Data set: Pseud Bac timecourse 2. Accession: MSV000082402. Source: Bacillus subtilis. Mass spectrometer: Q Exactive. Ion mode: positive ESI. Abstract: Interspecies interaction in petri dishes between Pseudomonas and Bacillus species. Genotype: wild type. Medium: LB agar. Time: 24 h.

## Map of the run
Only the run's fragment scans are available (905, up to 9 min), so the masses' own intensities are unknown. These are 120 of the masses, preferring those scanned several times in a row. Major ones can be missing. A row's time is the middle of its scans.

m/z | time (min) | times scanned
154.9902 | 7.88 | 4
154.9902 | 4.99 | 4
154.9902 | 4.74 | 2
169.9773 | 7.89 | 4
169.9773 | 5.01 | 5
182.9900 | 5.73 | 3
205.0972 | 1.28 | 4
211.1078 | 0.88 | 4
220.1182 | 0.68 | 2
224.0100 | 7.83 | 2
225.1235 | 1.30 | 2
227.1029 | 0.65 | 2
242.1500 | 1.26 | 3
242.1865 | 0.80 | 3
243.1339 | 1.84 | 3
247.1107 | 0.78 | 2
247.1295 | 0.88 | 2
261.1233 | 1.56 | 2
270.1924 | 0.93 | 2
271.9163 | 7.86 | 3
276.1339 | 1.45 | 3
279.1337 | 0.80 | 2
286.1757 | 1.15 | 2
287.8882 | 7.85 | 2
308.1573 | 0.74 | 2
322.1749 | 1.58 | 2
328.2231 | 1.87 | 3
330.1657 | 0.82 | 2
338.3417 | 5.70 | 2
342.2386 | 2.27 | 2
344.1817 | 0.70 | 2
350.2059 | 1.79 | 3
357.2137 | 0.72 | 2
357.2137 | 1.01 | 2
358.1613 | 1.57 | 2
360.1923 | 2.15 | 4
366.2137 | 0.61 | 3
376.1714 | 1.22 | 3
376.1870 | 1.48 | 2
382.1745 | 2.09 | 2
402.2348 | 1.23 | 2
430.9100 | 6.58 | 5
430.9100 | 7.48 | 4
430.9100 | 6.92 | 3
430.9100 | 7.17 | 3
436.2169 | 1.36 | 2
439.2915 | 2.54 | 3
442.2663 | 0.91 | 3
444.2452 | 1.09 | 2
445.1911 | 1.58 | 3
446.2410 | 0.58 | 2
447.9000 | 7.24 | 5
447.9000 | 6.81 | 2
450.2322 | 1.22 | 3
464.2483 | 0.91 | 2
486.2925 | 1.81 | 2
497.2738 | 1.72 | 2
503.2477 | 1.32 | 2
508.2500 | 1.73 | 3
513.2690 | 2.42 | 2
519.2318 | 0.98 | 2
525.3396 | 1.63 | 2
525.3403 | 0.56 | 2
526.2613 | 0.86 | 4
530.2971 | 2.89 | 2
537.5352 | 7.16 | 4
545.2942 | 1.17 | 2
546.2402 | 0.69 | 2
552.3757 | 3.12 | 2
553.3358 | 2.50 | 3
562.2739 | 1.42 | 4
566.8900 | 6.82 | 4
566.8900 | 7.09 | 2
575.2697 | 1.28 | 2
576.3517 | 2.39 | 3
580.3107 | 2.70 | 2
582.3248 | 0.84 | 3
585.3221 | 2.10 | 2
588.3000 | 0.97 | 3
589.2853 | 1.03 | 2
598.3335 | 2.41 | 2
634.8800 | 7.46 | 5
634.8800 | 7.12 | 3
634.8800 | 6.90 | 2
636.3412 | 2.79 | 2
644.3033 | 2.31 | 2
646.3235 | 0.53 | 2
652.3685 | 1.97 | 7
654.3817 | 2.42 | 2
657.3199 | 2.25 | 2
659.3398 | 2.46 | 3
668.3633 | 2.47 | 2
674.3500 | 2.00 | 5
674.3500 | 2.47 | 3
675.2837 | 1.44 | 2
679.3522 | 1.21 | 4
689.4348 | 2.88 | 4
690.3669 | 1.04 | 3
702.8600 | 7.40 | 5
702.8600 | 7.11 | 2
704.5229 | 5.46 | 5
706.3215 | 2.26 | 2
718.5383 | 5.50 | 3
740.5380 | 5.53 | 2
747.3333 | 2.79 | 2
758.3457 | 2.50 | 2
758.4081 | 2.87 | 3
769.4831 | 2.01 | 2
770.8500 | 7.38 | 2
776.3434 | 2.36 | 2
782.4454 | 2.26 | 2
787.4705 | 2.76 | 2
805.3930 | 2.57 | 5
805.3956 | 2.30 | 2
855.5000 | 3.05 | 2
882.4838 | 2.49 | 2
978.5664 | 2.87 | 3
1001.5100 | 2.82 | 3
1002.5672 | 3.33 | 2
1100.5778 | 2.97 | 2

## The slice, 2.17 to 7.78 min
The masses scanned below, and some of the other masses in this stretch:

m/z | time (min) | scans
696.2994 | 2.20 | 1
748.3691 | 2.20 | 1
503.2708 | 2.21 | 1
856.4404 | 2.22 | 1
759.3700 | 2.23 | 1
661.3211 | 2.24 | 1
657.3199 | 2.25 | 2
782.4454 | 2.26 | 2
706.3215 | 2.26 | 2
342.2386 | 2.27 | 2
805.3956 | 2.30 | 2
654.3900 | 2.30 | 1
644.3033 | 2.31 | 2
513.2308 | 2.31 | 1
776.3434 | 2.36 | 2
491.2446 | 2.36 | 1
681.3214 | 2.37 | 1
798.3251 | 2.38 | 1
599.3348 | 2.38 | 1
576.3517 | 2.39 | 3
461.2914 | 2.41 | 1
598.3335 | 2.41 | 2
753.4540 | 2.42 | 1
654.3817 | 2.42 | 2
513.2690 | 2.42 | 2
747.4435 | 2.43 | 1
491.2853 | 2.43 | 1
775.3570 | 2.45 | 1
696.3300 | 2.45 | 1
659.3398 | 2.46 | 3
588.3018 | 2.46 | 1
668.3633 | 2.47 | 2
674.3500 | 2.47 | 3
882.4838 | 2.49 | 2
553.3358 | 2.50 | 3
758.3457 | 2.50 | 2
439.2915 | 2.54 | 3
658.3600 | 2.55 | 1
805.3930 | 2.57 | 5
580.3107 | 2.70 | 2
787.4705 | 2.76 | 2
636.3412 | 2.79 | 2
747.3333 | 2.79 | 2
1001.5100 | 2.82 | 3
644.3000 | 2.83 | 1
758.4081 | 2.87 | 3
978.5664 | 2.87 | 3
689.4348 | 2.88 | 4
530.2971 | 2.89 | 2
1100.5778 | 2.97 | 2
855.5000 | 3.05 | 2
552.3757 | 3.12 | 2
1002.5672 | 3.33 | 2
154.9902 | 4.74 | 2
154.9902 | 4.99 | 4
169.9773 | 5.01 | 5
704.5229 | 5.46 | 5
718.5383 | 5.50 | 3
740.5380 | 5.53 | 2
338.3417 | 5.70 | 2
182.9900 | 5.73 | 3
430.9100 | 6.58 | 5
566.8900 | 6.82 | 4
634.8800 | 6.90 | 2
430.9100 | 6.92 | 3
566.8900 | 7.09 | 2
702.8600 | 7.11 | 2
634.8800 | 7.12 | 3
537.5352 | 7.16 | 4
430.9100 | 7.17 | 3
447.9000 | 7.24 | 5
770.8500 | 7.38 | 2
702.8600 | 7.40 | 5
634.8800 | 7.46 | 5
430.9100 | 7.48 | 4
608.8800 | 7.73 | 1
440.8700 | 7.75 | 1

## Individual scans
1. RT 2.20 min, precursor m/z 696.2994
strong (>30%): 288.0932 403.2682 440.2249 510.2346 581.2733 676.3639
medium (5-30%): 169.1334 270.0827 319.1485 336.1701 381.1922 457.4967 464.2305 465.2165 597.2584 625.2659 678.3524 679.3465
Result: Ion C28H47N7NaO10S+, likely [M+Na]+ of C28H47N7O10S; structure open. A better scan would help confirm this. (p = 0.74).
Peak formulas, by exact mass:
169.1334 = C9H17N2O+
625.2659 = C27H41N6O9S+

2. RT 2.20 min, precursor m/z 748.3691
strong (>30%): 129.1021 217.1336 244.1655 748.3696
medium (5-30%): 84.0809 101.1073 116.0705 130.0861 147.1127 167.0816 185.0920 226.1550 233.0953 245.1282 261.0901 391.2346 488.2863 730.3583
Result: Likely CSCCC(NC(=O)C(N)CCC(=O)O)C(=O)N1CCCC1C(=O)NC(Cc1ccccc1)C(=O)N1CCCC1C(=O)NC(CCCCN)C(=O)O or a close isomer (C35H53N7O9S, [M+H]+). (p = 0.78). Class: Polypeptides.
Peak formulas, by exact mass:
84.0809 = C5H10N+
101.1073 = C5H13N2+
116.0705 = C5H10NO2+
129.1021 = C6H13N2O+
130.0861 = C6H12NO2+
147.1127 = C6H15N2O2+
167.0816 = C8H11N2O2+
185.0920 = C8H13N2O3+
217.1336 = C13H17N2O+
226.1550 = C11H20N3O2+
244.1655 = C11H22N3O3+
245.1282 = C14H17N2O2+
391.2346 = C20H31N4O4+
730.3583 = C35H52N7O8S+
748.3696 = precursor

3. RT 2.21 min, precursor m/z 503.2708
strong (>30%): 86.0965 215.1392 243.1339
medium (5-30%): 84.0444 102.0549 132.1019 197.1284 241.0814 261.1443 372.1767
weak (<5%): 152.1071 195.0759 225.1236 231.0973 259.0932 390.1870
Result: [M+H]+ of C22H38N4O9; a weak lead is CC(C)CC(N)C(=O)NC(CCC(=O)O)C(=O)NC(CCC(=O)O)C(=O)NC(CC(C)C)C(=O)O or something close to it. (p = 0.52). Class: Polypeptides.
Ranked candidates for C22H38N4O9 [M+H]+:
CC(C)CC(N)C(=O)NC(CCC(=O)O)C(=O)NC(CCC(=O)O)C(=O)NC(CC(C)C)C(=O)O: 0.34
something else: 0.66
Peak formulas, by exact mass:
84.0444 = C4H6NO+
86.0965 = C5H12N+
102.0549 = C4H8NO2+
132.1019 = C6H14NO2+
197.1284 = C10H17N2O2+
215.1392 = C10H19N2O3+
241.0814 = C10H13N2O5+
243.1339 = C11H19N2O4+
261.1443 = C11H21N2O5+
372.1767 = C16H26N3O7+

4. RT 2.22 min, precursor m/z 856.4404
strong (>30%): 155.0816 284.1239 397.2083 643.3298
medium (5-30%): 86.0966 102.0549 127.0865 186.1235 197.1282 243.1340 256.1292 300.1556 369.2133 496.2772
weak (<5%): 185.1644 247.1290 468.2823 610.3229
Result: Ion C37H62N9O14+, likely [M+H]+ of C37H61N9O14; structure open. (p = 0.81). Class: Carboxylic acids and derivatives.
Peak formulas, by exact mass:
86.0966 = C5H12N+
102.0549 = C4H8NO2+
127.0865 = C6H11N2O+
155.0816 = C7H11N2O2+
185.1644 = C10H21N2O+
186.1235 = C8H16N3O2+
197.1282 = C10H17N2O2+
243.1340 = C11H19N2O4+
247.1290 = C10H19N2O5+
256.1292 = C11H18N3O4+
284.1239 = C12H18N3O5+
300.1556 = C13H22N3O5+
369.2133 = C17H29N4O5+
610.3229 = C31H48NO11+
643.3298 = C28H47N6O11+

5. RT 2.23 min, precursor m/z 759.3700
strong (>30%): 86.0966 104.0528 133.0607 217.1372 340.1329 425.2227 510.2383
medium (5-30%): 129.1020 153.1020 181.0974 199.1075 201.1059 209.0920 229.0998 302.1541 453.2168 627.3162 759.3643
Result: Best ion formula, uncertain: C32H55N8O11S+. (p = 0.64).
Ranked candidates for C32H54N8O11S [M+H]+:
CSCCC(NC(=O)C1CCCN1C(=O)C(N)CCC(=O)O)C(=O)NC(CC(C)C)C(=O)NCC(=O)NC(C(=O)NC(CC(N)=O)C(=O)O)C(C)C (in silico): 0.16
something else: 0.84
Peak formulas, by exact mass:
86.0966 = C5H12N+
104.0528 = C4H10NS+
129.1020 = C6H13N2O+
133.0607 = C4H9N2O3+
153.1020 = C8H13N2O+
217.1372 = C10H21N2OS+
425.2227 = C20H33N4O4S+
627.3162 = C28H47N6O8S+
759.3643 = precursor

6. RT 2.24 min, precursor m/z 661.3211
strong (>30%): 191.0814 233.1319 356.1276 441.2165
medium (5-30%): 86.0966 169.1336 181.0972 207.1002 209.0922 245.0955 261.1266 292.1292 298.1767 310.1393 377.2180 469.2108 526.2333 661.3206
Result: Ranked ion formulas (unconfirmed): C29H50N4O11P+ 0.12. Fragments with one fitting formula: 169.1336 C9H17N2O+, 86.0966 C5H12N+.

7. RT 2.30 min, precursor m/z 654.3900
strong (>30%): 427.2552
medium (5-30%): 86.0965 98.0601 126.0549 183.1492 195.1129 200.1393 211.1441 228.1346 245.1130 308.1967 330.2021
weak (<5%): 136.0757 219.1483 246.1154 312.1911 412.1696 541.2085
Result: Fragments with one fitting formula: 126.0549 C6H8NO2+, 98.0601 C5H8NO+, 86.0965 C5H12N+. Commonly read as 86.0965 (leucine or isoleucine immonium), though other structures fit.

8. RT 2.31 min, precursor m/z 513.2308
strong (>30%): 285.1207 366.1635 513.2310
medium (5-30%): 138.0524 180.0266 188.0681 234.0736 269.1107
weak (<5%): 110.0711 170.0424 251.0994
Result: Best ion formula, uncertain: C24H34N4NaO7+. (p = 0.58).
Ranked candidates for C24H34N4O7 [M+Na]+:
CC(C)C(N)C(=O)NC(CCC(=O)O)C(=O)N1CCCC1C(=O)NC(Cc1ccccc1)C(=O)O (in silico): 0.20
something else: 0.80
Peak formulas, by exact mass:
138.0524 = C5H9NNaO2+
170.0424 = C5H9NNaO4+
180.0266 = C6H7NNaO4+
188.0681 = C9H11NNaO2+
234.0736 = C10H13NNaO4+
269.1107 = C10H18N2NaO5+
285.1207 = C14H18N2NaO3+
366.1635 = C15H25N3NaO6+
513.2310 = precursor

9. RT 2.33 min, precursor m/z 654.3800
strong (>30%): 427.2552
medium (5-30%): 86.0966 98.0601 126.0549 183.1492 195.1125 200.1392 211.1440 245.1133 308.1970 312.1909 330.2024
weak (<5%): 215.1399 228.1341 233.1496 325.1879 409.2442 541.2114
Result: [M+H]+ of C30H51N7O9; a weak lead is CCC(C)C(NC(=O)C(N)CC(N)=O)C(=O)N1CCCC1C(=O)N1CCCC1C(=O)NC(CC(C)C)C(=O)NC(C(=O)O)C(C)O or something close to it. (p = 0.50). Class: Polypeptides.
Peak formulas, by exact mass:
86.0966 = C5H12N+
98.0601 = C5H8NO+
126.0549 = C6H8NO2+
183.1492 = C10H19N2O+
195.1125 = C10H15N2O2+
200.1392 = C9H18N3O2+
211.1440 = C11H19N2O2+
228.1341 = C10H18N3O3+
245.1133 = C10H17N2O5+
308.1970 = C16H26N3O3+
312.1909 = C15H26N3O4+
325.1879 = C15H25N4O4+
330.2024 = C15H28N3O5+
427.2552 = C20H35N4O6+

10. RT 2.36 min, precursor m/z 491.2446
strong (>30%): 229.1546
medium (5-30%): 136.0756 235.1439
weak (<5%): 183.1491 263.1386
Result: Ranked ion formulas (unconfirmed): C18H39N2O13+ 0.15. Fragments with one fitting formula: 136.0756 C8H10NO+. Commonly read as 136.0756 (tyrosine immonium), though other structures fit.

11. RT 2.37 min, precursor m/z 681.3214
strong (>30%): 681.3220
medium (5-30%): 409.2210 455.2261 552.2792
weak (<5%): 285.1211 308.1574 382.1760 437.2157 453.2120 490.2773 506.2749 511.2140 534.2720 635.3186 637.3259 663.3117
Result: [M+Na]+ of C32H46N6O9; a weak lead is CC(NC(=O)C(N)C(C)C)C(=O)N1CCCC1C(=O)NC(Cc1ccccc1)C(=O)N1CCCC1C(=O)NC(CCC(=O)O)C(=O)O or something close to it. (p = 0.51).
Ranked candidates for C32H46N6O9 [M+Na]+:
CC(NC(=O)C(N)C(C)C)C(=O)N1CCCC1C(=O)NC(Cc1ccccc1)C(=O)N1CCCC1C(=O)NC(CCC(=O)O)C(=O)O: 0.35
something else: 0.65
Peak formulas, by exact mass:
285.1211 = C14H18N2NaO3+
382.1760 = C21H24N3O4+
552.2792 = C27H39N5NaO6+
635.3186 = C31H44N6NaO7+
663.3117 = C32H44N6NaO8+
681.3220 = precursor

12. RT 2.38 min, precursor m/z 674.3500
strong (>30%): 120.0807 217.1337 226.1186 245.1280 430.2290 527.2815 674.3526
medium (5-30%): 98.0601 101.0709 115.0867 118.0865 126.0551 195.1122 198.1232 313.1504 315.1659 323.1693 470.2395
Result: Likely CC(C)C(NC(=O)C(CO)NC(=O)C(CCC(N)=O)NC(=O)C1CCCN1C(=O)C1CCCN1C(=O)C(N)Cc1ccccc1)C(=O)O or a close isomer (C32H47N7O9, [M+H]+). (p = 0.75). Class: Polypeptides.
Peak formulas, by exact mass:
98.0601 = C5H8NO+
101.0709 = C4H9N2O+
115.0867 = C5H11N2O+
118.0865 = C5H12NO2+
120.0807 = C8H10N+
126.0551 = C6H8NO2+
195.1122 = C10H15N2O2+
198.1232 = C9H16N3O2+
217.1337 = C13H17N2O+
226.1186 = C10H16N3O3+
245.1280 = C14H17N2O2+
323.1693 = C14H27O8+
430.2290 = C18H32N5O7+
527.2815 = C23H39N6O8+
674.3526 = precursor

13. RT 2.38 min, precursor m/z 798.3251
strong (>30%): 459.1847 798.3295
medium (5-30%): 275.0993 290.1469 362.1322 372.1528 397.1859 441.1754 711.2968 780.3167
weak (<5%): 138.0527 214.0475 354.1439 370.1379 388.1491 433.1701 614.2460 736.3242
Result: Best ion formula, uncertain: C35H49N7NaO13+. This ion alone may not settle the call. (p = 0.72).
Peak formulas, by exact mass:
362.1322 = C15H21N3NaO6+
372.1528 = C17H23N3NaO5+
780.3167 = C35H47N7NaO12+
798.3295 = precursor

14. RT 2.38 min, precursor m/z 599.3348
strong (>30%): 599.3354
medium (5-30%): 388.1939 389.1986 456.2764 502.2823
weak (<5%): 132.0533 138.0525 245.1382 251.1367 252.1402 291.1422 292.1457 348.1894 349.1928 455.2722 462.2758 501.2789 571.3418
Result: The ion is C28H45N7NaO6+. The selected precursor is its M+1 isotope peak.

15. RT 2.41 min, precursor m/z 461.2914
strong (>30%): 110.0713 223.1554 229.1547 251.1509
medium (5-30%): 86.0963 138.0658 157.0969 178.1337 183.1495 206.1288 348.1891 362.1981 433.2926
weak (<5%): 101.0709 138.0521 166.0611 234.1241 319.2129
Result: Fragments with one fitting formula: 157.0969 C7H13N2O2+, 138.0658 C6H8N3O+, 110.0713 C5H8N3+, 86.0963 C5H12N+. Commonly read as 110.0713 (histidine immonium), though other structures fit.

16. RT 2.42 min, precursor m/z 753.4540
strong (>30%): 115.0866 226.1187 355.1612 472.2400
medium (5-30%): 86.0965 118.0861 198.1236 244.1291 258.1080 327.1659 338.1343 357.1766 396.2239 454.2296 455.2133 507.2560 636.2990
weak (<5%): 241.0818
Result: Fragments with one fitting formula: 118.0861 C5H12NO2+, 115.0866 C5H11N2O+, 86.0965 C5H12N+.

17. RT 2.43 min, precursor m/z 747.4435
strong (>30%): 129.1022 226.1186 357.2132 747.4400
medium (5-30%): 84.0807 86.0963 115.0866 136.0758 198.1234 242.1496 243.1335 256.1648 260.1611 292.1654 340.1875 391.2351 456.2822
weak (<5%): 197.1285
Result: Fragments with one fitting formula: 136.0758 C8H10NO+, 129.1022 C6H13N2O+, 115.0866 C5H11N2O+, 86.0963 C5H12N+, 84.0807 C5H10N+. Commonly read as 136.0758 (tyrosine immonium), though other structures fit.

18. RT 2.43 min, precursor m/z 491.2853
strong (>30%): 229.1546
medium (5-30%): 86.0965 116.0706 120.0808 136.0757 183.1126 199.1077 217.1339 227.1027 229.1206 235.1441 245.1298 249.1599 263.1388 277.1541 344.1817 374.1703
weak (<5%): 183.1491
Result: Best ion formula, uncertain: C25H39N4O6+. (p = 0.57).
Peak formulas, by exact mass:
86.0965 = C5H12N+
116.0706 = C5H10NO2+
120.0808 = C8H10N+
136.0757 = C8H10NO+
183.1126 = C9H15N2O2+
199.1077 = C9H15N2O3+
217.1339 = C13H17N2O+
227.1027 = C10H15N2O4+
229.1206 = C13H15N3O+•
229.1546 = C11H21N2O3+
235.1441 = C13H19N2O2+
249.1599 = C14H21N2O2+
263.1388 = C14H19N2O3+
277.1541 = C15H21N2O3+
344.1817 = C15H26N3O6+
374.1703 = C19H24N3O5+

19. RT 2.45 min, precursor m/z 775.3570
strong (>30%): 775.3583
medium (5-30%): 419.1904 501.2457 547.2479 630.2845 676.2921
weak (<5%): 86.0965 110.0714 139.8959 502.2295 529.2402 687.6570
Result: Best ion formula, uncertain: C33H52N8NaO12+. This ion alone may not settle the call. (p = 0.55).
Peak formulas, by exact mass:
86.0965 = C5H12N+
110.0714 = C5H8N3+
630.2845 = C27H41N7NaO9+
775.3583 = precursor

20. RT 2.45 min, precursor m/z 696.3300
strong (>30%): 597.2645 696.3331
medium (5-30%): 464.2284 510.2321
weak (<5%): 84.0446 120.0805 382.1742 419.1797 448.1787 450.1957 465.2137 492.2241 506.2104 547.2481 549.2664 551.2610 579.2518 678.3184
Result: Comes out with scan 12, and the two masses fit one molecule, C32H47N7O9, as [M+H]+ there and [M+Na]+ here. [M+Na]+ of C32H47N7O9; a weak lead is CC(C)C(NC(=O)C(CO)NC(=O)C(CCC(N)=O)NC(=O)C1CCCN1C(=O)C1CCCN1C(=O)C(N)Cc1ccccc1)C(=O)O or something close to it. (p = 0.64).
Peak formulas, by exact mass:
597.2645 = C27H38N6NaO8+
696.3331 = precursor

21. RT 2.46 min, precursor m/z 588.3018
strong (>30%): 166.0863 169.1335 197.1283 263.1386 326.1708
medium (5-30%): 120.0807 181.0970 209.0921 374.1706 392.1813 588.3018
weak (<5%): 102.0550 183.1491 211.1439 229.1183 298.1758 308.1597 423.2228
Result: Likely CC(C)C(NC(=O)C1CCCN1)C(=O)NC(CCC(=O)O)C(=O)N1CCCC1C(=O)NC(Cc1ccccc1)C(=O)O or a close isomer (C29H41N5O8, [M+H]+). (p = 0.79).
Peak formulas, by exact mass:
120.0807 = C8H10N+
166.0863 = C9H12NO2+
169.1335 = C9H17N2O+
181.0970 = C9H13N2O2+
197.1283 = C10H17N2O2+
209.0921 = C10H13N2O3+
263.1386 = C14H19N2O3+
326.1708 = C15H24N3O5+
374.1706 = C19H24N3O5+
392.1813 = C19H26N3O6+
588.3018 = precursor

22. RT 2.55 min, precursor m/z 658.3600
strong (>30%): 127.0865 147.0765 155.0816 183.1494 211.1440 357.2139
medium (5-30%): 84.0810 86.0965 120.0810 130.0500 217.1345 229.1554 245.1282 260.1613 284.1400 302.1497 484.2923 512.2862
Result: Ranked ion formulas (unconfirmed): C37H48N5O6+ 0.12. Fragments with one fitting formula: 155.0816 C7H11N2O2+, 147.0765 C5H11N2O3+, 130.0500 C5H8NO3+, 127.0865 C6H11N2O+, 120.0810 C8H10N+, 86.0965 C5H12N+, 84.0810 C5H10N+. Commonly read as 120.0810 (phenylalanine immonium), 86.0965 (leucine or isoleucine immonium), 84.0810 (lysine or pipecolate immonium), though other structures fit.

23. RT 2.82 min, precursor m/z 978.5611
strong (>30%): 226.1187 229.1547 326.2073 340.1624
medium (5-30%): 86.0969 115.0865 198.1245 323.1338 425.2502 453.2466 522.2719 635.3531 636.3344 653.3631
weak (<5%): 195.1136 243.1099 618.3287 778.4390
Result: Ion C45H76N11O13+, likely [M+H]+ of C45H75N11O13; structure open. (p = 0.76).
Peak formulas, by exact mass:
86.0969 = C5H12N+
115.0865 = C5H11N2O+
195.1136 = C10H15N2O2+
198.1245 = C9H16N3O2+
226.1187 = C10H16N3O3+
229.1547 = C11H21N2O3+
243.1099 = C10H11N8+
323.1338 = C13H23O9+
326.2073 = C16H28N3O4+

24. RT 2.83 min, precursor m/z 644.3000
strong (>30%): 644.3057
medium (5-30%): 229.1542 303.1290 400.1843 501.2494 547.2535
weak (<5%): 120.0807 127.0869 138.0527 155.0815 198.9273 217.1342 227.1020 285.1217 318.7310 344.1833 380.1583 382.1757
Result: Fragments with one fitting formula: 155.0815 C7H11N2O2+, 127.0869 C6H11N2O+, 120.0807 C8H10N+.

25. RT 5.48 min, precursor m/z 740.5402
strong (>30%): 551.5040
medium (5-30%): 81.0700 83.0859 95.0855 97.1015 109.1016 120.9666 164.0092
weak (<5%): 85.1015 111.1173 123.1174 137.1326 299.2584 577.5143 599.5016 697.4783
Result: Fragments with one fitting formula: 109.1016 C8H13+, 97.1015 C7H13+, 95.0855 C7H11+, 83.0859 C6H11+, 81.0700 C6H9+.

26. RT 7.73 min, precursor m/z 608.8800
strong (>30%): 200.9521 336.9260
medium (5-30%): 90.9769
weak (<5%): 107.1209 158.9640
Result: Likely inorganic or metal-containing ion. (p = 0.80)

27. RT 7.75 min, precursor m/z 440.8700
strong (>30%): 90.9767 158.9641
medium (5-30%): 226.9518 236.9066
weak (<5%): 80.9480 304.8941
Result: Likely inorganic or metal-containing ion. (p = 0.80)

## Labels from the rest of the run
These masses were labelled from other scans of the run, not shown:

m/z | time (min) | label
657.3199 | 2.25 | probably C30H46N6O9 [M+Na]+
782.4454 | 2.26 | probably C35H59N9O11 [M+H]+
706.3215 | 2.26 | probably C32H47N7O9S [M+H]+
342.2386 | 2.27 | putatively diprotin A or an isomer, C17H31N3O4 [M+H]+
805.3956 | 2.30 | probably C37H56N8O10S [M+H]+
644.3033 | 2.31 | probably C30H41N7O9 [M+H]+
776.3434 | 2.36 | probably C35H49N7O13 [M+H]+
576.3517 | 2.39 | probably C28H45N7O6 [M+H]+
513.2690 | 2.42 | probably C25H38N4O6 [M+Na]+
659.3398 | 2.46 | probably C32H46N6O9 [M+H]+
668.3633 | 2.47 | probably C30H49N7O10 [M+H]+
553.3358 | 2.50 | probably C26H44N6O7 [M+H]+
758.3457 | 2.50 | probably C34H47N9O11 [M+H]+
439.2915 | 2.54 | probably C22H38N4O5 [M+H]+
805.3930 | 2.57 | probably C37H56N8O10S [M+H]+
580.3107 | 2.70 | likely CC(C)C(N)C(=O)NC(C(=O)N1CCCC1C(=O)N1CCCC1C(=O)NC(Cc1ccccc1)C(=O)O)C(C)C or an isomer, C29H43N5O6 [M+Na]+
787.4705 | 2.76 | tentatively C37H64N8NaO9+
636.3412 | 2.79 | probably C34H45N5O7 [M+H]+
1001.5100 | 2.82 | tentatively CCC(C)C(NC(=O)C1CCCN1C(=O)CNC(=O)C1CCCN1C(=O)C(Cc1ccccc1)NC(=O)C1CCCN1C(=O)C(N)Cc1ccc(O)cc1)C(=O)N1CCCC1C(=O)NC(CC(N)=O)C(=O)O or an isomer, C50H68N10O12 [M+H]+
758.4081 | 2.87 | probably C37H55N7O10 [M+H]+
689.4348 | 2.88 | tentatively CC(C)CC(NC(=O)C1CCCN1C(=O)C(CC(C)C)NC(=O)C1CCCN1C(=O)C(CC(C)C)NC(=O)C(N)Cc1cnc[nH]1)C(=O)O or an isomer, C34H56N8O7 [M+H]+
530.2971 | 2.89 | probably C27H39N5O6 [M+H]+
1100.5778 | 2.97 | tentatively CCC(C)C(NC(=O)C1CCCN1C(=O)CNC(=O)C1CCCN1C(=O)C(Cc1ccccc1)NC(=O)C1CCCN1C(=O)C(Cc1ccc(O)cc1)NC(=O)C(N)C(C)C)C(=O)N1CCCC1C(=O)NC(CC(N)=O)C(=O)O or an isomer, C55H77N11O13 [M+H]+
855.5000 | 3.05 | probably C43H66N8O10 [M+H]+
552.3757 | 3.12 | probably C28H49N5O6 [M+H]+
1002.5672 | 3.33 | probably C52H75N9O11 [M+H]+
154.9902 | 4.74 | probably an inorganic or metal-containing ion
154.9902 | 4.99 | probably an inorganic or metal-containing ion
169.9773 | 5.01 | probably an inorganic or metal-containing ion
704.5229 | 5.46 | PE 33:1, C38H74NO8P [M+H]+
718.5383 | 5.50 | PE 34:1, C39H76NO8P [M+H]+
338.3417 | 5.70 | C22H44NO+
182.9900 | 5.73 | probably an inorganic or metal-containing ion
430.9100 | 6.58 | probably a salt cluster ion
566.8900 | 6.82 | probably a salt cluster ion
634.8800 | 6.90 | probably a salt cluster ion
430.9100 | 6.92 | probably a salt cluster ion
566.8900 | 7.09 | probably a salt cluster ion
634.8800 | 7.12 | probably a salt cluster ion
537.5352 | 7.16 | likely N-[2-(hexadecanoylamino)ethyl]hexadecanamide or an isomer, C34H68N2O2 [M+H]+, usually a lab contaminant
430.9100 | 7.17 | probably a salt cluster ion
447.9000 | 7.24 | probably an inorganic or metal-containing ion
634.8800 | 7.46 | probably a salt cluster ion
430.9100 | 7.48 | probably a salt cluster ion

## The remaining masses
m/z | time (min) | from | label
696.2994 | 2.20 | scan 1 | probably C28H47N7O10S [M+Na]+
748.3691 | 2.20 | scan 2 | likely CSCCC(NC(=O)C(N)CCC(=O)O)C(=O)N1CCCC1C(=O)NC(Cc1ccccc1)C(=O)N1CCCC1C(=O)NC(CCCCN)C(=O)O or an isomer, C35H53N7O9S [M+H]+
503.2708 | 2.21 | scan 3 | tentatively CC(C)CC(N)C(=O)NC(CCC(=O)O)C(=O)NC(CCC(=O)O)C(=O)NC(CC(C)C)C(=O)O or an isomer, C22H38N4O9 [M+H]+
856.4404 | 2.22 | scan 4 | probably C37H61N9O14 [M+H]+
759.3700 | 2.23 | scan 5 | tentatively C32H55N8O11S+
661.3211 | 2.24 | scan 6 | no label
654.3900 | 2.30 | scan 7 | no label
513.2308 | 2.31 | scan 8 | tentatively C24H34N4NaO7+
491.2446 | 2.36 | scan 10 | no label
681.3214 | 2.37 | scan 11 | tentatively CC(NC(=O)C(N)C(C)C)C(=O)N1CCCC1C(=O)NC(Cc1ccccc1)C(=O)N1CCCC1C(=O)NC(CCC(=O)O)C(=O)O or an isomer, C32H46N6O9 [M+Na]+
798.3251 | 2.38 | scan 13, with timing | probably [M+Na]+ of the molecule that gives 776.3434 (C35H49N7O13)
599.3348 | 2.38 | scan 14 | perhaps an isotope peak of C28H45N7NaO6+
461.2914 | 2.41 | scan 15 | no label
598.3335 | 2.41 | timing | probably [M+Na]+ of the molecule that gives 576.3517 (C28H45N7O6)
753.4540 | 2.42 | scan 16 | no label
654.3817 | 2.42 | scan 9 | tentatively CCC(C)C(NC(=O)C(N)CC(N)=O)C(=O)N1CCCC1C(=O)N1CCCC1C(=O)NC(CC(C)C)C(=O)NC(C(=O)O)C(C)O or an isomer, C30H51N7O9 [M+H]+
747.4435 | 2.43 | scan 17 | no label
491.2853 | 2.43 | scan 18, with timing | probably [M+H]+ of the molecule that gives 513.2690 (C25H38N4O6)
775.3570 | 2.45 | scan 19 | tentatively C33H52N8NaO12+
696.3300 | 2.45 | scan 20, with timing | probably [M+Na]+ of the molecule that gives 674.3500 (C32H47N7O9)
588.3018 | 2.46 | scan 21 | likely CC(C)C(NC(=O)C1CCCN1)C(=O)NC(CCC(=O)O)C(=O)N1CCCC1C(=O)NC(Cc1ccccc1)C(=O)O or an isomer, C29H41N5O8 [M+H]+
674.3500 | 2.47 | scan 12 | likely CC(C)C(NC(=O)C(CO)NC(=O)C(CCC(N)=O)NC(=O)C1CCCN1C(=O)C1CCCN1C(=O)C(N)Cc1ccccc1)C(=O)O or an isomer, C32H47N7O9 [M+H]+
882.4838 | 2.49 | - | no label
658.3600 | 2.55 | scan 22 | no label
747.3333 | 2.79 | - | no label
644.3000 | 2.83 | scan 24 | no label
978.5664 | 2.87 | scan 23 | probably C45H75N11O13 [M+H]+
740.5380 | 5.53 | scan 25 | no label
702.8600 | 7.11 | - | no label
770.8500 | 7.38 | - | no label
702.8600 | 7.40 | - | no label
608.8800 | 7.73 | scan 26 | probably an inorganic or metal-containing ion
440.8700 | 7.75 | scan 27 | probably an inorganic or metal-containing ion

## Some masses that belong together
- At 2.36 min, 2 masses probably come from one molecule, C35H49N7O13: 776.3434 [M+H]+ and 798.3251 [M+Na]+.
- At 2.39 min, 2 masses probably come from one molecule, C28H45N7O6: 576.3517 [M+H]+ and 598.3335 [M+Na]+.
- At 2.42 min, 2 masses probably come from one molecule, C25H38N4O6: 513.2690 [M+Na]+ and 491.2853 [M+H]+.
- At 2.47 min, 2 masses probably come from one molecule, likely CC(C)C(NC(=O)C(CO)NC(=O)C(CCC(N)=O)NC(=O)C1CCCN1C(=O)C1CCCN1C(=O)C(N)Cc1ccccc1)C(=O)O or an isomer (C32H47N7O9): 674.3500 [M+H]+ and 696.3300 [M+Na]+.